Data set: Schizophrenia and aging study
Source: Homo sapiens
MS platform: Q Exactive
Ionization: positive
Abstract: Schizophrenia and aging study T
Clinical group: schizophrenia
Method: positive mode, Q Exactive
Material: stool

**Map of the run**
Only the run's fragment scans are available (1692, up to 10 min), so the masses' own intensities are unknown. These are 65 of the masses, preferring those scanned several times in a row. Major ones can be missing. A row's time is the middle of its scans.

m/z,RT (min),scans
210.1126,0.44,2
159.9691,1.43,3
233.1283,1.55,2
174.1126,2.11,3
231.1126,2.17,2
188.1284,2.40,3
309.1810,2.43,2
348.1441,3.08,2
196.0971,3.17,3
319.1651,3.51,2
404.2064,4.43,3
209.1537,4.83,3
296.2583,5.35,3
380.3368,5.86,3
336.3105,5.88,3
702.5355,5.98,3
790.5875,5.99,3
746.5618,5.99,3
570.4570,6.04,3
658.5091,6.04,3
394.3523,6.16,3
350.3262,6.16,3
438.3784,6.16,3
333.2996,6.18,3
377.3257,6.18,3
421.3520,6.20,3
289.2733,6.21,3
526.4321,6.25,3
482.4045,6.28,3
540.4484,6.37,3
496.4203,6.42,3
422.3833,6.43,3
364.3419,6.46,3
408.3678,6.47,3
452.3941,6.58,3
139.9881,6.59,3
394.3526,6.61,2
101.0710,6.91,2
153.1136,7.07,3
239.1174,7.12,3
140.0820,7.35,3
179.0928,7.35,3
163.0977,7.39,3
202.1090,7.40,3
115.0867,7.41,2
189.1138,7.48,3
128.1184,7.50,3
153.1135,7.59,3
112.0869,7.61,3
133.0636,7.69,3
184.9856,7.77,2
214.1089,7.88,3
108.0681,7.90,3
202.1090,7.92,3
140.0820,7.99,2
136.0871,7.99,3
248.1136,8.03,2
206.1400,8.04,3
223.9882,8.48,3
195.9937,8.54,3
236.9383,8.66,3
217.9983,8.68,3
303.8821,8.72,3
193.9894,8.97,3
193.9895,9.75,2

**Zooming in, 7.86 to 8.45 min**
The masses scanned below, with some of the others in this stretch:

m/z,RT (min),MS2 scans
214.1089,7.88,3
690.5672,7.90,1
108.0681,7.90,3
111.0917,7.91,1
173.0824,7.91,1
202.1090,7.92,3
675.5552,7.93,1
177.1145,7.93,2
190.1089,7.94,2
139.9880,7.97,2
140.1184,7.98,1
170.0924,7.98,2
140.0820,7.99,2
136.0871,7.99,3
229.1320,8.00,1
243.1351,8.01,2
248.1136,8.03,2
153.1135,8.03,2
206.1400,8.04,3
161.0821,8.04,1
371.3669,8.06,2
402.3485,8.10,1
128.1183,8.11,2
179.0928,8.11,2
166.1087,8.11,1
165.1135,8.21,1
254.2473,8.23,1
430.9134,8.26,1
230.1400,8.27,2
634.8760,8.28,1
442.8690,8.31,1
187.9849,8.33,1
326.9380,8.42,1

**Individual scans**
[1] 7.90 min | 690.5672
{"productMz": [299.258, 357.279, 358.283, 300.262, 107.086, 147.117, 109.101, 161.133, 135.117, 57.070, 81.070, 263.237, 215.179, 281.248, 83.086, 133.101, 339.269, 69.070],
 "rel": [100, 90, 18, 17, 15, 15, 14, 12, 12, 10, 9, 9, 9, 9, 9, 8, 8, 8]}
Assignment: Ion C42H76NO6+, likely [M+NH4]+ of C42H72O6; structure open. Estimated probability 0.73.
Annotated peaks: 57.070 C4H9+; 69.070 C5H9+; 81.070 C6H9+; 83.086 C6H11+; 107.086 C8H11+; 109.101 C8H13+; 133.101 C10H13+; 135.117 C10H15+; 147.117 C11H15+; 161.133 C12H17+; 215.179 C16H23+; 263.237 C18H31O+; 281.248 C18H33O2+; 299.258 C18H35O3+; 339.269 C24H35O+; 357.279 C24H37O2+

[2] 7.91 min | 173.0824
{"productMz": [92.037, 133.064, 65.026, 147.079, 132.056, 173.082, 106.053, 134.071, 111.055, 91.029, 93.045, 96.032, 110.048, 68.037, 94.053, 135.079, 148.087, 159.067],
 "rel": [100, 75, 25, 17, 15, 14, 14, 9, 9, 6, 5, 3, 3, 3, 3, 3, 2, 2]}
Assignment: Composition C9H9N4+; not identified further. May be an in-source fragment. Estimated probability 0.92.
Annotated peaks: 65.026 C4H3N+•; 91.029 C5H3N2+; 92.037 C5H4N2+•; 93.045 C5H5N2+; 106.053 C6H6N2+•; 132.056 C7H6N3+; 133.064 C7H7N3+•; 134.071 C7H8N3+; 147.079 C8H9N3+•; 173.082 precursor

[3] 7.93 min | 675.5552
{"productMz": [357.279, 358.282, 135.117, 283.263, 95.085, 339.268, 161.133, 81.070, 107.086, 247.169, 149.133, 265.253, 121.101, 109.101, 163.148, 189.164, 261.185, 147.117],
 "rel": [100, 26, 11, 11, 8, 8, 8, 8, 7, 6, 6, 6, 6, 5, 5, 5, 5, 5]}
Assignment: Ion C42H75O6+, likely [M+H]+ of C42H74O6; structure open. Estimated probability 0.86. Class: Steroids and steroid derivatives.
Annotated peaks: 81.070 C6H9+; 95.085 C7H11+; 107.086 C8H11+; 109.101 C8H13+; 121.101 C9H13+; 135.117 C10H15+; 147.117 C11H15+; 149.133 C11H17+; 161.133 C12H17+; 163.148 C12H19+; 189.164 C14H21+; 247.169 C16H23O2+; 261.185 C17H25O2+; 265.253 C18H33O+; 283.263 C18H35O2+; 339.268 C24H35O+; 357.279 C24H37O2+
Possible structures for C42H74O6 [M+H]+ (probability): CCCCCCC(O)CCCCCCCCCCC(=O)OC1CCC2(C)C(CCC3C2CC(O)C2(C)C(C(C)CCC(=O)O)CCC32)C1 (in silico) (0.08); CCCCCCC(O)CCCCCCCCCCC(=O)OC1CCC2(C)C(C1)CC(O)C1C2CCC2(C)C(C(C)CCC(=O)O)CCC12 (in silico) (0.06); none of these (0.86)

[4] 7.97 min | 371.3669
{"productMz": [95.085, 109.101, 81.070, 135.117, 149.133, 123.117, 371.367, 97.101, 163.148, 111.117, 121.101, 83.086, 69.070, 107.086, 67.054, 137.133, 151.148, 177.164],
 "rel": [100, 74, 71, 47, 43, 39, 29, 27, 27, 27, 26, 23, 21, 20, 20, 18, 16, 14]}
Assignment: Composition C27H47+; not identified further. Estimated probability 1.00. Class: Steroids and steroid derivatives.
Annotated peaks: 67.054 C5H7+; 69.070 C5H9+; 81.070 C6H9+; 83.086 C6H11+; 95.085 C7H11+; 97.101 C7H13+; 107.086 C8H11+; 109.101 C8H13+; 111.117 C8H15+; 121.101 C9H13+; 123.117 C9H15+; 135.117 C10H15+; 137.133 C10H17+; 149.133 C11H17+; 151.148 C11H19+; 163.148 C12H19+; 177.164 C13H21+; 371.367 precursor

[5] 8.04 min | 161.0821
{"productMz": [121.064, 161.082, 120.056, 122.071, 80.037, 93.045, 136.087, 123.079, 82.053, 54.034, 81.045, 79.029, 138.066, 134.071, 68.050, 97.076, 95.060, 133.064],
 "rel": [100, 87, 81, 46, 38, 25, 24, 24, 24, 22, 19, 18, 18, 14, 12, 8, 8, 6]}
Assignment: Composition C8H9N4+; not identified further. Estimated probability 1.00.
Annotated peaks: 54.034 C3H4N+; 68.050 C4H6N+; 79.029 C4H3N2+; 80.037 C4H4N2+•; 81.045 C4H5N2+; 93.045 C5H5N2+; 95.060 C5H7N2+; 120.056 C6H6N3+; 121.064 C6H7N3+•; 122.071 C6H8N3+; 134.071 C7H8N3+; 161.082 precursor

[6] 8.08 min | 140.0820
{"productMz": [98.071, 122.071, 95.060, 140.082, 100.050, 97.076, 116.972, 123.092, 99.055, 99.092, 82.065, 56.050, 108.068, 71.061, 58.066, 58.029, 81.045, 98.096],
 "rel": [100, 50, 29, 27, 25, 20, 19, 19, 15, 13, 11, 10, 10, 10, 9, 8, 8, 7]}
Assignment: Ion C6H10N3O+, likely [M+H]+ of C6H9N3O; structure open. Estimated probability 0.84.
Annotated peaks: 56.050 C3H6N+; 58.029 C2H4NO+; 58.066 C3H8N+; 71.061 C3H7N2+; 81.045 C4H5N2+; 82.065 C5H8N+; 95.060 C5H7N2+; 97.076 C5H9N2+; 98.071 C4H8N3+; 99.055 C4H7N2O+; 100.050 C3H6N3O+; 122.071 C6H8N3+; 140.082 precursor

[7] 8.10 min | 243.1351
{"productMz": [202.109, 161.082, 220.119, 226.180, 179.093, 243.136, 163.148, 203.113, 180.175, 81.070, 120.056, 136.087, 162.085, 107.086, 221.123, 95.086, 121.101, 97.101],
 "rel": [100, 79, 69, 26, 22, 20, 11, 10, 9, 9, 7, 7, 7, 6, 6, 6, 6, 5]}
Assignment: Composition C12H15N6+; not identified further. Another ion of the same compound would help confirm this. Estimated probability 0.97.
Annotated peaks: 81.070 C6H9+; 95.086 C7H11+; 107.086 C8H11+; 120.056 C6H6N3+; 136.087 C7H10N3+; 161.082 C8H9N4+; 202.109 C10H12N5+; 243.136 precursor

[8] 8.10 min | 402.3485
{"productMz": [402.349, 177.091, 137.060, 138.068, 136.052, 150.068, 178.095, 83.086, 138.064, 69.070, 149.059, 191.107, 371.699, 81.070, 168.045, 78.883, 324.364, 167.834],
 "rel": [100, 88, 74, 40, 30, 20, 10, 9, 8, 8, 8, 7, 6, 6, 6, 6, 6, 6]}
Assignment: By mass alone: 137.060 C8H9O2+, 83.086 C6H11+, 81.070 C6H9+, 69.070 C5H9+. Formula: undetermined. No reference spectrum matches.

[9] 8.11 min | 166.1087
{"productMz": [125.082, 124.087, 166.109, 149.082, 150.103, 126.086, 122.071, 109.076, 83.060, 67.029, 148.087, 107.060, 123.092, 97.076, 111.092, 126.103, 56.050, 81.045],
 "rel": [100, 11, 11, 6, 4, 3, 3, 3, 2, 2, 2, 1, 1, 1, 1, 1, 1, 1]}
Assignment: Composition C7H12N5+; not identified further. Estimated probability 1.00.
Annotated peaks: 124.087 C6H10N3+; 125.082 C5H9N4+; 149.082 C7H9N4+; 166.109 precursor

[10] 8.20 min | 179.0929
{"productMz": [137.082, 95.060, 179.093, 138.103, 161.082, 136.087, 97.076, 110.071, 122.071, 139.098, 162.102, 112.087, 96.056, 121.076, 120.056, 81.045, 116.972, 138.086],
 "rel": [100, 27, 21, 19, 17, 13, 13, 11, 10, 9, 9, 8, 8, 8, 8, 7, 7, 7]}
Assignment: Ion C8H11N4O+, likely [M+H]+ of C8H10N4O; structure open. Estimated probability 0.84.
Annotated peaks: 81.045 C4H5N2+; 95.060 C5H7N2+; 96.056 C4H6N3+; 97.076 C5H9N2+; 110.071 C5H8N3+; 112.087 C5H10N3+; 120.056 C6H6N3+; 121.076 C7H9N2+; 122.071 C6H8N3+; 136.087 C7H10N3+; 137.082 C6H9N4+; 161.082 C8H9N4+; 179.093 precursor

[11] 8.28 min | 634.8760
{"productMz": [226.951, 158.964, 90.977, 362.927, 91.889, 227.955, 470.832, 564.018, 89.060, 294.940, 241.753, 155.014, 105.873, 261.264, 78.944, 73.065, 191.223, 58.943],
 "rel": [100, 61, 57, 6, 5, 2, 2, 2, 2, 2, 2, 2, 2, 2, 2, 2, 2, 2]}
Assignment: Reads as salt cluster ion. Estimated probability 0.80.

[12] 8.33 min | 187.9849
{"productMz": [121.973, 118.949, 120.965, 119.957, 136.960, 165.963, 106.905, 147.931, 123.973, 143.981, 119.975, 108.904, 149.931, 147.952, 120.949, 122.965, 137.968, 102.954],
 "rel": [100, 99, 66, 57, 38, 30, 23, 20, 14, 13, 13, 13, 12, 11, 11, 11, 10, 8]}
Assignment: Reads as inorganic or metal-containing ion. Estimated probability 0.80.

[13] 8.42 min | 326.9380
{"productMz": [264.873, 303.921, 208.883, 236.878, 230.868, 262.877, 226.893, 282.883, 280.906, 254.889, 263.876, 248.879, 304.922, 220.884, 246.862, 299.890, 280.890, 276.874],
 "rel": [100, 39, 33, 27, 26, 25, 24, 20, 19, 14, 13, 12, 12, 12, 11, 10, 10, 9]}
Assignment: Reads as inorganic or metal-containing ion. Estimated probability 0.80.

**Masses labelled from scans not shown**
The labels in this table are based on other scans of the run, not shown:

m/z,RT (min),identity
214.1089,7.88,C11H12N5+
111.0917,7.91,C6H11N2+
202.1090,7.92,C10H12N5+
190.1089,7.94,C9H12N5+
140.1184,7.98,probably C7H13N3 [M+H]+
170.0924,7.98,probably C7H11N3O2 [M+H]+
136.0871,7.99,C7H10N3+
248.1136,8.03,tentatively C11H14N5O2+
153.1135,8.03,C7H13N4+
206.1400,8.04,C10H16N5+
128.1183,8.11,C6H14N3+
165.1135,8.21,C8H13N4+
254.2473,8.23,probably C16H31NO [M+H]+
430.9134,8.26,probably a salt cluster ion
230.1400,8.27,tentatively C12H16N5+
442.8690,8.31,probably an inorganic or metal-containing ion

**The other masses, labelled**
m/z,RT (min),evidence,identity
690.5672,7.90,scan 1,probably C42H72O6 [M+NH4]+
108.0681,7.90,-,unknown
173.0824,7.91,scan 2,probably C9H9N4+
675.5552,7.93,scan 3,probably C42H74O6 [M+H]+
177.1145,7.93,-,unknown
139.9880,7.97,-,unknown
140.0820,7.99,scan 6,probably C6H9N3O [M+H]+
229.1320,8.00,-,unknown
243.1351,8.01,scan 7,probably C12H15N6+
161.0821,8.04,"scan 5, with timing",probably [M+H-H2O]+ of the molecule that gives 179.0928 (C8H10N4O)
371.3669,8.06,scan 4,C27H47+
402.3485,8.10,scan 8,unknown
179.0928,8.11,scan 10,probably C8H10N4O [M+H]+
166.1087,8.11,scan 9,C7H12N5+
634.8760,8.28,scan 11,probably a salt cluster ion
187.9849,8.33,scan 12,probably an inorganic or metal-containing ion
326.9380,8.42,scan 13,probably an inorganic or metal-containing ion

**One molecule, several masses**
- At 8.11 min, 2 masses probably come from one molecule, C8H10N4O: 179.0928 [M+H]+ and 161.0821 [M+H-H2O]+.